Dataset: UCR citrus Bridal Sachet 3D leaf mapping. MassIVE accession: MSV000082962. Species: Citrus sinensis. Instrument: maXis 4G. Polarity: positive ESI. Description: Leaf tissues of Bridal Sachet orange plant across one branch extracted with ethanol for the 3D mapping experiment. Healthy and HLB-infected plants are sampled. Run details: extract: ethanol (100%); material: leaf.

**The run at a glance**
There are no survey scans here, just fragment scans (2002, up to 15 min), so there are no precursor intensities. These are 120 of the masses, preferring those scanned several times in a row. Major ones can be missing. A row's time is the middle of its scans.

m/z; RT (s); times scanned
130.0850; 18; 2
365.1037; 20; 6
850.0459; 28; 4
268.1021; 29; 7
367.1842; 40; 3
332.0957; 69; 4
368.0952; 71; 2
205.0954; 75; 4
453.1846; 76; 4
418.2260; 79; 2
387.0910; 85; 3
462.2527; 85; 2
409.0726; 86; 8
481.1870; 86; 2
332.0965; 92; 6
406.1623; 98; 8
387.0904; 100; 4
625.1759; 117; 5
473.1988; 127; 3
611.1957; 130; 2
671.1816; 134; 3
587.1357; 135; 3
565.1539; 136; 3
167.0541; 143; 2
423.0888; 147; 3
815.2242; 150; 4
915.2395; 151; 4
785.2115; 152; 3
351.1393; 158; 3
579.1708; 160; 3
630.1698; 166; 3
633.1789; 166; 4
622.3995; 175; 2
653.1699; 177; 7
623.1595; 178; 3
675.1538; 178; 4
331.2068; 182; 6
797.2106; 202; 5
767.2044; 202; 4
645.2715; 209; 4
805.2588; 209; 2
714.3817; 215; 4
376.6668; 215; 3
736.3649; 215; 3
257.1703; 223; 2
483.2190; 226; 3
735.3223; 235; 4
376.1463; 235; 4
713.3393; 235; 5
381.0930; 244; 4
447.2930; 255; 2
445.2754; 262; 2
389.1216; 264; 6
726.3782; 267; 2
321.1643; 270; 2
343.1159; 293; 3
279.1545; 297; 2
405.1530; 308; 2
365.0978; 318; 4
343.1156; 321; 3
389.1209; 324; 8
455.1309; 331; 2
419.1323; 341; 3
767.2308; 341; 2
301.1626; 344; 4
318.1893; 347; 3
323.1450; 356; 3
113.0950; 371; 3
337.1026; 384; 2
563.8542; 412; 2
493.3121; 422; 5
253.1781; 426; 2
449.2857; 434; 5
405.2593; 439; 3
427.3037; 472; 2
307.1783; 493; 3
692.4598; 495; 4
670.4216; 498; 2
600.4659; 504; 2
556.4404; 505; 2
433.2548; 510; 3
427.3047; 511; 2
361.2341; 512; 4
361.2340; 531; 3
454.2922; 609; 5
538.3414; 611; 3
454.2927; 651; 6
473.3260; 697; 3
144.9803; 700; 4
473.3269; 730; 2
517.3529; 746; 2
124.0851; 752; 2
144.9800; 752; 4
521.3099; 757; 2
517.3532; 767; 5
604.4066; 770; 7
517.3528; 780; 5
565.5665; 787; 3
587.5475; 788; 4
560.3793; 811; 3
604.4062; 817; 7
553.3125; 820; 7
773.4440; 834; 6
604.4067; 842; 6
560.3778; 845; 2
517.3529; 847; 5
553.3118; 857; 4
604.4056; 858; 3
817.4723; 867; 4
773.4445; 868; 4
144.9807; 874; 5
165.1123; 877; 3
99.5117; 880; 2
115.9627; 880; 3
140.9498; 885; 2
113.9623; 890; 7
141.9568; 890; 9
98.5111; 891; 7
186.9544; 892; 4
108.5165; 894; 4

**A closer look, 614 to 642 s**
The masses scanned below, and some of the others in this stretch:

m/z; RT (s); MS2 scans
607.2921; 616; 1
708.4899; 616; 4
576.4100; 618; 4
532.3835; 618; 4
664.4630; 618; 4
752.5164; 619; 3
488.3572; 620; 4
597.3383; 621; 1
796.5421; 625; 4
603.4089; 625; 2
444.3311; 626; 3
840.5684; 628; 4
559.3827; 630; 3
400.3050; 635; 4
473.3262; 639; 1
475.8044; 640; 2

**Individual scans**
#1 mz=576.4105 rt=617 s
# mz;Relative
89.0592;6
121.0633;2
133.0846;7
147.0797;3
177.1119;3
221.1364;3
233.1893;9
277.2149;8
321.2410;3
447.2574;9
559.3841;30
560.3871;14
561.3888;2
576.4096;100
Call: Likely Anapoe-X-114, CC(C)(C)CC(C)(C)c1ccc(OCCOCCOCCOCCOCCOCCOCCOCCO)cc1 (C30H54O9, [M+NH4]+). Confidence 0.74. Likely class: Benzene and substituted derivatives.
Structure candidates for C30H54O9 [M+NH4]+, most likely first: Anapoe-X-114, CC(C)(C)CC(C)(C)c1ccc(OCCOCCOCCOCCOCCOCCOCCOCCO)cc1: 0.74; CCCCCCCCc1ccc(OCCOCCOCCOCCOCCOCCOCCOCCO)cc1: 0.04; other: 0.22
Peak formulas, by exact mass: m/z 576.4096 C30H58NO9+ (precursor); m/z 559.3841 C30H55O9+ (NH3 lost); m/z 447.2574 C22H39O9+ (piece *c1ccc(OCCOCCOCCOCCOCCOCCOCCOCCO)cc1); m/z 277.2149 C18H29O2+ (piece *CCOCCOc1ccc(C(C)(C)CC(C)(C)C)cc1); m/z 233.1893 C16H25O+ (piece *CCOc1ccc(C(C)(C)CC(C)(C)C)cc1); m/z 221.1364 C10H21O5+ (piece *CCOCCOCCOCCOCCO); m/z 177.1119 C8H17O4+ (piece *CCOCCOCCOCCO); m/z 147.0797 C10H11O+; m/z 133.0846 C6H13O3+ (piece *CCOCCOCCO); m/z 121.0633 C8H9O+; m/z 89.0592 C4H9O2+ (piece *CCOCCO)

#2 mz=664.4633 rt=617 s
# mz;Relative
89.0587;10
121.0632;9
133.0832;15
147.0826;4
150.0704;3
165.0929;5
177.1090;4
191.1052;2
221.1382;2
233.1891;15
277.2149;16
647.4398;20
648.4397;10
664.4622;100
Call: [M+NH4]+ of C34H62O11; best candidate, uncertain: Oxtoxynol-10, CC(C)(C)CC(C)(C)c1ccc(OCCOCCOCCOCCOCCOCCOCCOCCOCCOCCO)cc1. Confidence 0.59. Likely class: Benzene and substituted derivatives.
Structure candidates for C34H62O11 [M+NH4]+, most likely first: Oxtoxynol-10, CC(C)(C)CC(C)(C)c1ccc(OCCOCCOCCOCCOCCOCCOCCOCCOCCOCCO)cc1: 0.59; CCCCCCCCc1ccc(OCCOCCOCCOCCOCCOCCOCCOCCOCCOCCO)cc1: 0.10; CCCCCC(C)(C)c1ccc(OCCOCCOCCOCCOCCOCCOCCOCCOCCOCCO)cc1: 0.04; other: 0.27
Peak formulas, by exact mass: m/z 647.4398 C34H63O11+ (NH3 lost); m/z 277.2149 C18H29O2+; m/z 233.1891 C16H25O+; m/z 221.1382 C10H21O5+; m/z 191.1052 C12H15O2+; m/z 121.0632 C8H9O+; m/z 89.0587 C4H9O2+

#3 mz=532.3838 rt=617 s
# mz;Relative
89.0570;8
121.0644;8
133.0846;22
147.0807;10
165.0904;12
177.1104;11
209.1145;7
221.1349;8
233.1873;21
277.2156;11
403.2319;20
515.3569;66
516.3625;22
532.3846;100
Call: Likely CC(C)(C)CC(C)(C)c1ccc(OCCOCCOCCOCCOCCOCCOCCO)cc1 (C28H50O8, [M+NH4]+). Confidence 0.75. Likely class: Benzene and substituted derivatives.
Structure candidates for C28H50O8 [M+NH4]+, most likely first: CC(C)(C)CC(C)(C)c1ccc(OCCOCCOCCOCCOCCOCCOCCO)cc1: 0.75; CCCCCC(C)(C)c1ccc(OCCOCCOCCOCCOCCOCCOCCO)cc1: 0.04; other: 0.21
Peak formulas, by exact mass: m/z 532.3846 C28H54NO8+ (precursor); m/z 515.3569 C28H51O8+ (NH3 lost); m/z 403.2319 C20H35O8+ (piece *c1ccc(OCCOCCOCCOCCOCCOCCOCCO)cc1); m/z 277.2156 C18H29O2+ (piece *CCOCCOc1ccc(C(C)(C)CC(C)(C)C)cc1); m/z 233.1873 C16H25O+ (piece *CCOc1ccc(C(C)(C)CC(C)(C)C)cc1); m/z 209.1145 C12H17O3+; m/z 165.0904 C10H13O2+; m/z 147.0807 C10H11O+; m/z 121.0644 C8H9O+

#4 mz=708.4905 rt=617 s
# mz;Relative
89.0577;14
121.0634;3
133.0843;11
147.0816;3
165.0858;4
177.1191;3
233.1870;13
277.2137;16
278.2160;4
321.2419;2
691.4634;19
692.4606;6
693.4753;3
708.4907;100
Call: Best ion formula, uncertain: C36H70NO12+. Confidence 0.59.
Structure candidates for C36H66O12 [M+NH4]+, most likely first: Octoxynol-11, CC(C)(C)CC(C)(C)c1ccc(OCCOCCOCCOCCOCCOCCOCCOCCOCCOCCOCCO)cc1: 0.08; CCCCCCCCc1ccc(OCCOCCOCCOCCOCCOCCOCCOCCOCCOCCOCCO)cc1: 0.07; other: 0.85
Peak formulas, by exact mass: m/z 708.4907 C36H70NO12+ (precursor); m/z 692.4606 C35H66NO12+ (CH4 lost); m/z 691.4634 C36H67O12+ (NH3 lost); m/z 321.2419 C20H33O3+; m/z 277.2137 C18H29O2+; m/z 233.1870 C16H25O+; m/z 133.0843 C6H13O3+; m/z 121.0634 C8H9O+

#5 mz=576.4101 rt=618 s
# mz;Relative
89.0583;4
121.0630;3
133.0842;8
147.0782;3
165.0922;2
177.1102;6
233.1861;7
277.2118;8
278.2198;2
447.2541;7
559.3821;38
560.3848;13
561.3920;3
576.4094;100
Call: Likely Anapoe-X-114, CC(C)(C)CC(C)(C)c1ccc(OCCOCCOCCOCCOCCOCCOCCOCCO)cc1 (C30H54O9, [M+NH4]+). Confidence 0.74. Likely class: Benzene and substituted derivatives.
Structure candidates for C30H54O9 [M+NH4]+, most likely first: Anapoe-X-114, CC(C)(C)CC(C)(C)c1ccc(OCCOCCOCCOCCOCCOCCOCCOCCO)cc1: 0.74; CCCCCCCCc1ccc(OCCOCCOCCOCCOCCOCCOCCOCCO)cc1: 0.04; other: 0.22
Peak formulas, by exact mass: m/z 576.4094 C30H58NO9+ (precursor); m/z 559.3821 C30H55O9+ (NH3 lost); m/z 447.2541 C22H39O9+ (piece *c1ccc(OCCOCCOCCOCCOCCOCCOCCOCCO)cc1); m/z 177.1102 C8H17O4+ (piece *CCOCCOCCOCCO); m/z 133.0842 C6H13O3+ (piece *CCOCCOCCO); m/z 121.0630 C8H9O+; m/z 89.0583 C4H9O2+ (piece *CCOCCO)

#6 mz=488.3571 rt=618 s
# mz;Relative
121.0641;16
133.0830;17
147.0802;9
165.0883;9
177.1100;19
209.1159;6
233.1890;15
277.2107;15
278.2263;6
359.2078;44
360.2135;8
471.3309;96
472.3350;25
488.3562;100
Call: Likely CC(C)(C)CC(C)(C)c1ccc(OCCOCCOCCOCCOCCOCCO)cc1 (C26H46O7, [M+NH4]+). Confidence 0.75. Likely class: Benzene and substituted derivatives.
Structure candidates for C26H46O7 [M+NH4]+, most likely first: CC(C)(C)CC(C)(C)c1ccc(OCCOCCOCCOCCOCCOCCO)cc1: 0.75; other: 0.25
Peak formulas, by exact mass: m/z 488.3562 C26H50NO7+ (precursor); m/z 471.3309 C26H47O7+ (NH3 lost); m/z 359.2078 C18H31O7+ (piece *c1ccc(OCCOCCOCCOCCOCCOCCO)cc1); m/z 233.1890 C16H25O+ (piece *CCOc1ccc(C(C)(C)CC(C)(C)C)cc1); m/z 209.1159 C12H17O3+; m/z 147.0802 C10H11O+; m/z 121.0641 C8H9O+

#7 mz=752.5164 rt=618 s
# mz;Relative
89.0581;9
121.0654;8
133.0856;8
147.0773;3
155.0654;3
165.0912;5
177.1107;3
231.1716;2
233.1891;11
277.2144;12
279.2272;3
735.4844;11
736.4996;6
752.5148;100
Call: Best ion formula, uncertain: C38H74NO13+. Confidence 0.60.
Peak formulas, by exact mass: m/z 752.5148 C38H74NO13+ (precursor); m/z 735.4844 C38H71O13+ (NH3 lost); m/z 277.2144 C18H29O2+; m/z 233.1891 C16H25O+; m/z 231.1716 C16H23O+; m/z 177.1107 C8H17O4+; m/z 165.0912 C10H13O2+; m/z 133.0856 C6H13O3+; m/z 121.0654 C8H9O+; m/z 89.0581 C4H9O2+

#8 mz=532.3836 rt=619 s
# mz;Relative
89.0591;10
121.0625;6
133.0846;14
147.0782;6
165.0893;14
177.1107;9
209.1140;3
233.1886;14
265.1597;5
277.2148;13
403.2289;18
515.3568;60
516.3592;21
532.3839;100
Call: Likely CC(C)(C)CC(C)(C)c1ccc(OCCOCCOCCOCCOCCOCCOCCO)cc1 (C28H50O8, [M+NH4]+). Confidence 0.75. Likely class: Benzene and substituted derivatives.
Structure candidates for C28H50O8 [M+NH4]+, most likely first: CC(C)(C)CC(C)(C)c1ccc(OCCOCCOCCOCCOCCOCCOCCO)cc1: 0.75; CCCCCC(C)(C)c1ccc(OCCOCCOCCOCCOCCOCCOCCO)cc1: 0.04; other: 0.21
Peak formulas, by exact mass: m/z 532.3839 C28H54NO8+ (precursor); m/z 515.3568 C28H51O8+ (NH3 lost); m/z 403.2289 C20H35O8+ (piece *c1ccc(OCCOCCOCCOCCOCCOCCOCCO)cc1); m/z 277.2148 C18H29O2+ (piece *CCOCCOc1ccc(C(C)(C)CC(C)(C)C)cc1); m/z 265.1597 C19H21O+; m/z 233.1886 C16H25O+ (piece *CCOc1ccc(C(C)(C)CC(C)(C)C)cc1); m/z 165.0893 C10H13O2+

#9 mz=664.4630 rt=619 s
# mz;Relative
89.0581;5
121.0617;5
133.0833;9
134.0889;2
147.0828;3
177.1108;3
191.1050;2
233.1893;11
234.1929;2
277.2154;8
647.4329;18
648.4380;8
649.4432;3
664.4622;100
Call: [M+NH4]+ of C34H62O11; best candidate, uncertain: Oxtoxynol-10, CC(C)(C)CC(C)(C)c1ccc(OCCOCCOCCOCCOCCOCCOCCOCCOCCOCCO)cc1. Confidence 0.58. Likely class: Benzene and substituted derivatives.
Structure candidates for C34H62O11 [M+NH4]+, most likely first: Oxtoxynol-10, CC(C)(C)CC(C)(C)c1ccc(OCCOCCOCCOCCOCCOCCOCCOCCOCCOCCO)cc1: 0.58; CCCCCCCCc1ccc(OCCOCCOCCOCCOCCOCCOCCOCCOCCOCCO)cc1: 0.10; CCCCCC(C)(C)c1ccc(OCCOCCOCCOCCOCCOCCOCCOCCOCCOCCO)cc1: 0.04; other: 0.28
Peak formulas, by exact mass: m/z 664.4622 C34H66NO11+ (precursor); m/z 647.4329 C34H63O11+ (NH3 lost); m/z 277.2154 C18H29O2+; m/z 233.1893 C16H25O+; m/z 191.1050 C12H15O2+; m/z 177.1108 C8H17O4+; m/z 89.0581 C4H9O2+

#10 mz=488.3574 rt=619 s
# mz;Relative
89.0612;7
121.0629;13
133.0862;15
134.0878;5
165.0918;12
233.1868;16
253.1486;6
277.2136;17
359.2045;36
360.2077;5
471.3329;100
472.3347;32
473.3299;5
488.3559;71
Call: Likely CC(C)(C)CC(C)(C)c1ccc(OCCOCCOCCOCCOCCOCCO)cc1 (C26H46O7, [M+NH4]+). Confidence 0.75. Likely class: Benzene and substituted derivatives.
Structure candidates for C26H46O7 [M+NH4]+, most likely first: CC(C)(C)CC(C)(C)c1ccc(OCCOCCOCCOCCOCCOCCO)cc1: 0.75; other: 0.25
Peak formulas, by exact mass: m/z 488.3559 C26H50NO7+ (precursor); m/z 471.3329 C26H47O7+ (NH3 lost); m/z 359.2045 C18H31O7+ (piece *c1ccc(OCCOCCOCCOCCOCCOCCO)cc1); m/z 165.0918 C10H13O2+; m/z 121.0629 C8H9O+

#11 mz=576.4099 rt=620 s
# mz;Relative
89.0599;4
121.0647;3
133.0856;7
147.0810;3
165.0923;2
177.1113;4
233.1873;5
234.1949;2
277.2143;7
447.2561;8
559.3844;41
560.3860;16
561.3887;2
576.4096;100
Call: Likely Anapoe-X-114, CC(C)(C)CC(C)(C)c1ccc(OCCOCCOCCOCCOCCOCCOCCOCCO)cc1 (C30H54O9, [M+NH4]+). Confidence 0.74. Likely class: Benzene and substituted derivatives.
Structure candidates for C30H54O9 [M+NH4]+, most likely first: Anapoe-X-114, CC(C)(C)CC(C)(C)c1ccc(OCCOCCOCCOCCOCCOCCOCCOCCO)cc1: 0.74; CCCCCCCCc1ccc(OCCOCCOCCOCCOCCOCCOCCOCCO)cc1: 0.04; other: 0.22
Peak formulas, by exact mass: m/z 576.4096 C30H58NO9+ (precursor); m/z 559.3844 C30H55O9+ (NH3 lost); m/z 447.2561 C22H39O9+ (piece *c1ccc(OCCOCCOCCOCCOCCOCCOCCOCCO)cc1); m/z 277.2143 C18H29O2+ (piece *CCOCCOc1ccc(C(C)(C)CC(C)(C)C)cc1); m/z 233.1873 C16H25O+ (piece *CCOc1ccc(C(C)(C)CC(C)(C)C)cc1); m/z 177.1113 C8H17O4+ (piece *CCOCCOCCOCCO); m/z 147.0810 C10H11O+; m/z 133.0856 C6H13O3+ (piece *CCOCCOCCO); m/z 121.0647 C8H9O+; m/z 89.0599 C4H9O2+ (piece *CCOCCO)

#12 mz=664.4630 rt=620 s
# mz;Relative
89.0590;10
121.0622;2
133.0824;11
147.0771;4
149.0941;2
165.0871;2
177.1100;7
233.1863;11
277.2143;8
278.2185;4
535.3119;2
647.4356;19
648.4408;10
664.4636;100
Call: [M+NH4]+ of C34H62O11; best candidate, uncertain: Oxtoxynol-10, CC(C)(C)CC(C)(C)c1ccc(OCCOCCOCCOCCOCCOCCOCCOCCOCCOCCO)cc1. Confidence 0.58.
Structure candidates for C34H62O11 [M+NH4]+, most likely first: Oxtoxynol-10, CC(C)(C)CC(C)(C)c1ccc(OCCOCCOCCOCCOCCOCCOCCOCCOCCOCCO)cc1: 0.58; CCCCCCCCc1ccc(OCCOCCOCCOCCOCCOCCOCCOCCOCCOCCO)cc1: 0.10; CCCCCC(C)(C)c1ccc(OCCOCCOCCOCCOCCOCCOCCOCCOCCOCCO)cc1: 0.04; other: 0.28
Peak formulas, by exact mass: m/z 664.4636 C34H66NO11+ (precursor); m/z 647.4356 C34H63O11+ (NH3 lost); m/z 535.3119 C26H47O11+ (C8H19N lost); m/z 277.2143 C18H29O2+; m/z 177.1100 C8H17O4+; m/z 149.0941 C10H13O+; m/z 89.0590 C4H9O2+

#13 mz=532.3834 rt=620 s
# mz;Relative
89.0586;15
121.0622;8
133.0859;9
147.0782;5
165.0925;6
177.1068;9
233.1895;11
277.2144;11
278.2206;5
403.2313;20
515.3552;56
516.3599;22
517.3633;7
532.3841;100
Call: Likely CC(C)(C)CC(C)(C)c1ccc(OCCOCCOCCOCCOCCOCCOCCO)cc1 (C28H50O8, [M+NH4]+). Confidence 0.75. Likely class: Benzene and substituted derivatives.
Structure candidates for C28H50O8 [M+NH4]+, most likely first: CC(C)(C)CC(C)(C)c1ccc(OCCOCCOCCOCCOCCOCCOCCO)cc1: 0.75; CCCCCC(C)(C)c1ccc(OCCOCCOCCOCCOCCOCCOCCO)cc1: 0.04; other: 0.21
Peak formulas, by exact mass: m/z 532.3841 C28H54NO8+ (precursor); m/z 515.3552 C28H51O8+ (NH3 lost); m/z 403.2313 C20H35O8+ (piece *c1ccc(OCCOCCOCCOCCOCCOCCOCCO)cc1); m/z 277.2144 C18H29O2+ (piece *CCOCCOc1ccc(C(C)(C)CC(C)(C)C)cc1); m/z 233.1895 C16H25O+ (piece *CCOc1ccc(C(C)(C)CC(C)(C)C)cc1)

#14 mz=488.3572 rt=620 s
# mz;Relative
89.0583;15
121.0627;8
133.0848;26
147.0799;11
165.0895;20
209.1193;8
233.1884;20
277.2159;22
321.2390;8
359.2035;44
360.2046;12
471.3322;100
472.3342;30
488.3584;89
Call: Likely CC(C)(C)CC(C)(C)c1ccc(OCCOCCOCCOCCOCCOCCO)cc1 (C26H46O7, [M+NH4]+). Confidence 0.74. Likely class: Benzene and substituted derivatives.
Structure candidates for C26H46O7 [M+NH4]+, most likely first: CC(C)(C)CC(C)(C)c1ccc(OCCOCCOCCOCCOCCOCCO)cc1: 0.74; other: 0.26
Peak formulas, by exact mass: m/z 488.3584 C26H50NO7+ (precursor); m/z 471.3322 C26H47O7+ (NH3 lost); m/z 359.2035 C18H31O7+ (piece *c1ccc(OCCOCCOCCOCCOCCOCCO)cc1); m/z 233.1884 C16H25O+ (piece *CCOc1ccc(C(C)(C)CC(C)(C)C)cc1); m/z 165.0895 C10H13O2+; m/z 147.0799 C10H11O+

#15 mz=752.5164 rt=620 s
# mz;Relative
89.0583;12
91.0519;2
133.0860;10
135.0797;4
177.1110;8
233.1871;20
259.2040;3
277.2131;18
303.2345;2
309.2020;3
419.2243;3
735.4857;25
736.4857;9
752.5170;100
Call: Best ion formula, uncertain: C38H74NO13+. Confidence 0.73.
Structure candidates for C38H70O13 [M+NH4]+, most likely first: CCCCCCCCc1ccc(OCCOCCOCCOCCOCCOCCOCCOCCOCCOCCOCCOCCO)cc1: 0.14; CC(C)(C)CC(C)(C)c1ccc(OCCOCCOCCOCCOCCOCCOCCOCCOCCOCCOCCOCCO)cc1: 0.09; other: 0.77
Peak formulas, by exact mass: m/z 752.5170 C38H74NO13+ (precursor); m/z 736.4857 C37H70NO13+ (CH4 lost); m/z 735.4857 C38H71O13+ (NH3 lost); m/z 419.2243 C20H35O9+; m/z 309.2020 C18H29O4+; m/z 277.2131 C18H29O2+; m/z 259.2040 C18H27O+; m/z 233.1871 C16H25O+; m/z 177.1110 C8H17O4+; m/z 135.0797 C9H11O+; m/z 133.0860 C6H13O3+; m/z 89.0583 C4H9O2+

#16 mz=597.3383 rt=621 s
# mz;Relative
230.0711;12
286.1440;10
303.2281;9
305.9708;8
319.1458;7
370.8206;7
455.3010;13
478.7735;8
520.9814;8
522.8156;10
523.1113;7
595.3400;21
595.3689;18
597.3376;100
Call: The ion is C30H54KO9+. This ion alone may not settle the call.

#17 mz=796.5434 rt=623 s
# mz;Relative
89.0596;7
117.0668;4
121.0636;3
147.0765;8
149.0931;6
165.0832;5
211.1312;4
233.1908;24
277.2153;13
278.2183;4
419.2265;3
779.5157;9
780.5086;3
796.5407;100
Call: Best ion formula, uncertain: C40H78NO14+. A better scan would help confirm this. Confidence 0.82.
Structure candidates for C40H74O14 [M+NH4]+, most likely first: Triton X-100.13, CC(C)(C)CC(C)(C)c1ccc(OCCOCCOCCOCCOCCOCCOCCOCCOCCOCCOCCOCCOCCO)cc1: 0.11; CCCCCCCCc1ccc(OCCOCCOCCOCCOCCOCCOCCOCCOCCOCCOCCOCCOCCO)cc1: 0.08; other: 0.81
Peak formulas, by exact mass: m/z 796.5407 C40H78NO14+ (precursor); m/z 780.5086 C39H74NO14+ (CH4 lost); m/z 779.5157 C40H75O14+ (NH3 lost); m/z 419.2265 C20H35O9+; m/z 277.2153 C18H29O2+; m/z 233.1908 C16H25O+; m/z 211.1312 C12H19O3+; m/z 121.0636 C8H9O+; m/z 89.0596 C4H9O2+

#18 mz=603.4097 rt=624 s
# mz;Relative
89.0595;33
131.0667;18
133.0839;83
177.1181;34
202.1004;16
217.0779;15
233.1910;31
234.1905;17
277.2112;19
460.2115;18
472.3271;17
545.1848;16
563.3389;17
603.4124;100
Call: Best ion formula, uncertain: C32H59O10+. A better scan would help confirm this. Much of the strong signal is not assigned to this ion.

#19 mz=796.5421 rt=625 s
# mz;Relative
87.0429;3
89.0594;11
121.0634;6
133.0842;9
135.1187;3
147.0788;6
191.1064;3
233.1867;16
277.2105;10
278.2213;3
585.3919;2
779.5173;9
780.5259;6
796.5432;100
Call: Best ion formula, uncertain: C40H78NO14+. A better scan would help confirm this. Confidence 0.82.
Structure candidates for C40H74O14 [M+NH4]+, most likely first: Triton X-100.13, CC(C)(C)CC(C)(C)c1ccc(OCCOCCOCCOCCOCCOCCOCCOCCOCCOCCOCCOCCOCCO)cc1: 0.11; CCCCCCCCc1ccc(OCCOCCOCCOCCOCCOCCOCCOCCOCCOCCOCCOCCOCCO)cc1: 0.08; other: 0.81
Peak formulas, by exact mass: m/z 796.5432 C40H78NO14+ (precursor); m/z 779.5173 C40H75O14+ (NH3 lost); m/z 191.1064 C12H15O2+; m/z 147.0788 C10H11O+; m/z 133.0842 C6H13O3+; m/z 121.0634 C8H9O+; m/z 89.0594 C4H9O2+; m/z 87.0429 C4H7O2+

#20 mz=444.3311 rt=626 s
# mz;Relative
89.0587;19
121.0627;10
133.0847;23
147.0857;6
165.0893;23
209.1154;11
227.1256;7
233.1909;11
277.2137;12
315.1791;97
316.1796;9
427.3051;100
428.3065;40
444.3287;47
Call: Likely CC(C)(C)CC(C)(C)c1ccc(OCCOCCOCCOCCOCCO)cc1 (C24H42O6, [M+NH4]+). Confidence 0.73. Likely class: Benzene and substituted derivatives.
Structure candidates for C24H42O6 [M+NH4]+, most likely first: CC(C)(C)CC(C)(C)c1ccc(OCCOCCOCCOCCOCCO)cc1: 0.73; CCCCCC(C)(C)c1ccc(OCCOCCOCCOCCOCCO)cc1: 0.05; other: 0.22
Peak formulas, by exact mass: m/z 444.3287 C24H46NO6+ (precursor); m/z 427.3051 C24H43O6+ (NH3 lost); m/z 315.1791 C16H27O6+ (piece *c1ccc(OCCOCCOCCOCCOCCO)cc1); m/z 233.1909 C16H25O+ (piece *CCOc1ccc(C(C)(C)CC(C)(C)C)cc1); m/z 227.1256 C12H19O4+; m/z 209.1154 C12H17O3+; m/z 165.0893 C10H13O2+

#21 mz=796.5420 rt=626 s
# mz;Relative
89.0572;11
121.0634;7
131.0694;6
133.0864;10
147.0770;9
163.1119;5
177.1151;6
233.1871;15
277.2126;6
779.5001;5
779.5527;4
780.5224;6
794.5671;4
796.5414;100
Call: Best ion formula, uncertain: C40H78NO14+. A better scan would help confirm this. Confidence 0.82.
Structure candidates for C40H74O14 [M+NH4]+, most likely first: Triton X-100.13, CC(C)(C)CC(C)(C)c1ccc(OCCOCCOCCOCCOCCOCCOCCOCCOCCOCCOCCOCCOCCO)cc1: 0.11; CCCCCCCCc1ccc(OCCOCCOCCOCCOCCOCCOCCOCCOCCOCCOCCOCCOCCO)cc1: 0.08; other: 0.81
Peak formulas, by exact mass: m/z 796.5414 C40H78NO14+ (precursor); m/z 277.2126 C18H29O2+; m/z 233.1871 C16H25O+; m/z 163.1119 C11H15O+; m/z 133.0864 C6H13O3+; m/z 131.0694 C6H11O3+; m/z 121.0634 C8H9O+

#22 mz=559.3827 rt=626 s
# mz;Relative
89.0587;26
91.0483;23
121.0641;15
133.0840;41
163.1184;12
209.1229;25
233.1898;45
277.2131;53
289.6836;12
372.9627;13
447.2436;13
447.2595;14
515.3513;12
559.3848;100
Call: Best ion formula, uncertain: C30H55O9+. A better scan would help confirm this. Confidence 0.77.
Structure candidates for C30H54O9 [M+H]+, most likely first: CCCCCCCCc1ccc(OCCOCCOCCOCCOCCOCCOCCOCCO)cc1: 0.15; Anapoe-X-114, CC(C)(C)CC(C)(C)c1ccc(OCCOCCOCCOCCOCCOCCOCCOCCO)cc1: 0.12; CCCCCCCCc1ccccc1OCCOCCOCCOCCOCCOCCOCCOCCO: 0.04; CCCCCCCCCCc1ccc(OC(O)COCCOCCOCCOCCOCCOCCO)cc1: 0.03; CC(C)CCCCCOCCOCCOCCOCCOCCOCCOCCOCCOc1ccccc1: 0.03; other: 0.63
Peak formulas, by exact mass: m/z 559.3848 C30H55O9+ (precursor); m/z 515.3513 C28H51O8+ (C2H4O lost); m/z 447.2595 C22H39O9+ (C8H16 lost); m/z 277.2131 C18H29O2+; m/z 233.1898 C16H25O+; m/z 133.0840 C6H13O3+; m/z 121.0641 C8H9O+; m/z 89.0587 C4H9O2+

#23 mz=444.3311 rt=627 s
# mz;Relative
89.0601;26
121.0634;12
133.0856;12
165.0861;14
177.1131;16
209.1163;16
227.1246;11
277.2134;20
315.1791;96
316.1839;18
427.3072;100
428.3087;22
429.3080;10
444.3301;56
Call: Likely CC(C)(C)CC(C)(C)c1ccc(OCCOCCOCCOCCOCCO)cc1 (C24H42O6, [M+NH4]+). Confidence 0.73. Likely class: Benzene and substituted derivatives.
Structure candidates for C24H42O6 [M+NH4]+, most likely first: CC(C)(C)CC(C)(C)c1ccc(OCCOCCOCCOCCOCCO)cc1: 0.73; CCCCCC(C)(C)c1ccc(OCCOCCOCCOCCOCCO)cc1: 0.05; other: 0.22
Peak formulas, by exact mass: m/z 444.3301 C24H46NO6+ (precursor); m/z 427.3072 C24H43O6+ (NH3 lost); m/z 315.1791 C16H27O6+ (piece *c1ccc(OCCOCCOCCOCCOCCO)cc1); m/z 209.1163 C12H17O3+; m/z 121.0634 C8H9O+

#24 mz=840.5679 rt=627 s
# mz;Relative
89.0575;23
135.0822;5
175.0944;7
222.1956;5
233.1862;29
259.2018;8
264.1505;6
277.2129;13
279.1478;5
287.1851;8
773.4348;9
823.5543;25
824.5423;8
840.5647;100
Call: The ion is C42H82NO15+. A better scan would help confirm this.

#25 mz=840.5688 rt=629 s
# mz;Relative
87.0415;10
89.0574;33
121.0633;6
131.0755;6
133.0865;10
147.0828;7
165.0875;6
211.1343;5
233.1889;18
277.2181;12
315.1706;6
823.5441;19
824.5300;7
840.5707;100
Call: The ion is C42H82NO15+. A better scan would help confirm this.

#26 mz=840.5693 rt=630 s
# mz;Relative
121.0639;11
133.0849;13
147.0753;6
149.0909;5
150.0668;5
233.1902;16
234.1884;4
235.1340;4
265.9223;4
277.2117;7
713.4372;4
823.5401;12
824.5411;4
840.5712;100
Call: Best ion formula, uncertain: C42H82NO15+. A better scan would help confirm this. Confidence 0.78.
Structure candidates for C42H78O15 [M+NH4]+, most likely first: Triton X-100.14, CC(C)(C)CC(C)(C)c1ccc(OCCOCCOCCOCCOCCOCCOCCOCCOCCOCCOCCOCCOCCOCCO)cc1: 0.10; CCCCCCCCc1ccc(OCCOCCOCCOCCOCCOCCOCCOCCOCCOCCOCCOCCOCCOCCO)cc1: 0.06; other: 0.84
Peak formulas, by exact mass: m/z 840.5712 C42H82NO15+ (precursor); m/z 823.5401 C42H79O15+ (NH3 lost); m/z 233.1902 C16H25O+; m/z 133.0849 C6H13O3+; m/z 121.0639 C8H9O+

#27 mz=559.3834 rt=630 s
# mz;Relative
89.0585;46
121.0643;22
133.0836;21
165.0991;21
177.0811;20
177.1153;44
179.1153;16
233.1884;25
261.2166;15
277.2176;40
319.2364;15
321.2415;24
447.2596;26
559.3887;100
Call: Small ions: 89.0585 C4H9O2+. Commonly read as 89.0585 (polyethylene glycol unit), though other structures fit.

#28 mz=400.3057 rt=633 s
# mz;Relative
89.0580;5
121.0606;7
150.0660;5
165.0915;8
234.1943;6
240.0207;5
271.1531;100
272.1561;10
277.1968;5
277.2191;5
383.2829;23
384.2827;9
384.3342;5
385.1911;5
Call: Best ion formula, uncertain: C22H42NO5+. Confidence 0.86.
Peak formulas, by exact mass: m/z 271.1531 C14H23O5+ (C8H19N lost); m/z 165.0915 C10H13O2+

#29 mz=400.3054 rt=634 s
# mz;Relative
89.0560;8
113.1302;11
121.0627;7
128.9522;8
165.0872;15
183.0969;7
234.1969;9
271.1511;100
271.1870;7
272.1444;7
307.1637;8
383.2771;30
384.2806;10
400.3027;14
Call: Best ion formula, uncertain: C22H42NO5+. Confidence 0.86.
Peak formulas, by exact mass: m/z 400.3027 C22H42NO5+ (precursor); m/z 383.2771 C22H39O5+ (NH3 lost); m/z 271.1870 C15H27O4+ (C7H15NO lost); m/z 271.1511 C14H23O5+ (C8H19N lost)

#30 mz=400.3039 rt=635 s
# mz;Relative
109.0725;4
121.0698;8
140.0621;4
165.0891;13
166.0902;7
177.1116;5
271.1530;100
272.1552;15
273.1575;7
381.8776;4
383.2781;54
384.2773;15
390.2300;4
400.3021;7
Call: [M+NH4]+ of C22H38O5; best candidate, uncertain: Triton X-45(n=4), CC(C)(C)CC(C)(C)c1ccc(OCCOCCOCCOCCO)cc1. Confidence 0.65. Likely class: Benzene and substituted derivatives. A better scan would help confirm this.
Structure candidates for C22H38O5 [M+NH4]+, most likely first: Triton X-45(n=4), CC(C)(C)CC(C)(C)c1ccc(OCCOCCOCCOCCO)cc1: 0.65; other: 0.35
Peak formulas, by exact mass: m/z 400.3021 C22H42NO5+ (precursor); m/z 383.2781 C22H39O5+ (NH3 lost); m/z 271.1530 C14H23O5+ (C8H19N lost); m/z 165.0891 C10H13O2+

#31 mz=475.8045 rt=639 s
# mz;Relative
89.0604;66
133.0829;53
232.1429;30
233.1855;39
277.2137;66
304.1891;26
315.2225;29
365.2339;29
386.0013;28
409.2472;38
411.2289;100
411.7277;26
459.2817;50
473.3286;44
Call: Small ions: 89.0604 C4H9O2+. Commonly read as 89.0604 (polyethylene glycol unit), though other structures fit.

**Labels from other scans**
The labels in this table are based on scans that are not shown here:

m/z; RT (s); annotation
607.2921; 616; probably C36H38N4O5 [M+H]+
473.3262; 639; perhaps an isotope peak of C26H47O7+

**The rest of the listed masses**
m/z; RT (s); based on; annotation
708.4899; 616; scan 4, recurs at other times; tentatively C36H70NO12+ (perhaps background, or a peak's tail)
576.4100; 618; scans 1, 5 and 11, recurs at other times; likely Anapoe-X-114, C30H54O9 [M+NH4]+, usually a lab contaminant (perhaps background, or a peak's tail)
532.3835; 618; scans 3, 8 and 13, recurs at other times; likely CC(C)(C)CC(C)(C)c1ccc(OCCOCCOCCOCCOCCOCCOCCO)cc1, C28H50O8 [M+NH4]+, usually a lab contaminant (perhaps background, or a peak's tail)
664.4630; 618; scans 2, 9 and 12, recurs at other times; tentatively Oxtoxynol-10, C34H62O11 [M+NH4]+, usually a lab contaminant (perhaps background, or a peak's tail)
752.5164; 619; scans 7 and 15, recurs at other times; tentatively C38H74NO13+ (perhaps background, or a peak's tail)
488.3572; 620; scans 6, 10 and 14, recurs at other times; likely CC(C)(C)CC(C)(C)c1ccc(OCCOCCOCCOCCOCCOCCO)cc1, C26H46O7 [M+NH4]+, usually a lab contaminant (perhaps background, or a peak's tail)
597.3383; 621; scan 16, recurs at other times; probably C30H54KO9+ (perhaps background, or a peak's tail)
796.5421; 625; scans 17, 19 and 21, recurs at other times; tentatively C40H78NO14+ (perhaps background, or a peak's tail)
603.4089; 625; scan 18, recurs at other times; tentatively C32H59O10+ (the spectrum may be mixed) (perhaps background, or a peak's tail)
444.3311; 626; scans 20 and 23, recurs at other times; likely CC(C)(C)CC(C)(C)c1ccc(OCCOCCOCCOCCOCCO)cc1, C24H42O6 [M+NH4]+, usually a lab contaminant (perhaps background, or a peak's tail)
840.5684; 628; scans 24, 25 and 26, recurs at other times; probably C42H82NO15+ (perhaps background, or a peak's tail)
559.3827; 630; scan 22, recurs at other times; tentatively C30H55O9+ (perhaps background, or a peak's tail)
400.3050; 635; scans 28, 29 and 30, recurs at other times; tentatively Triton X-45(n=4), C22H38O5 [M+NH4]+, usually a lab contaminant (perhaps background, or a peak's tail)
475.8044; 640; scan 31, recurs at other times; not assigned (perhaps background, or a peak's tail)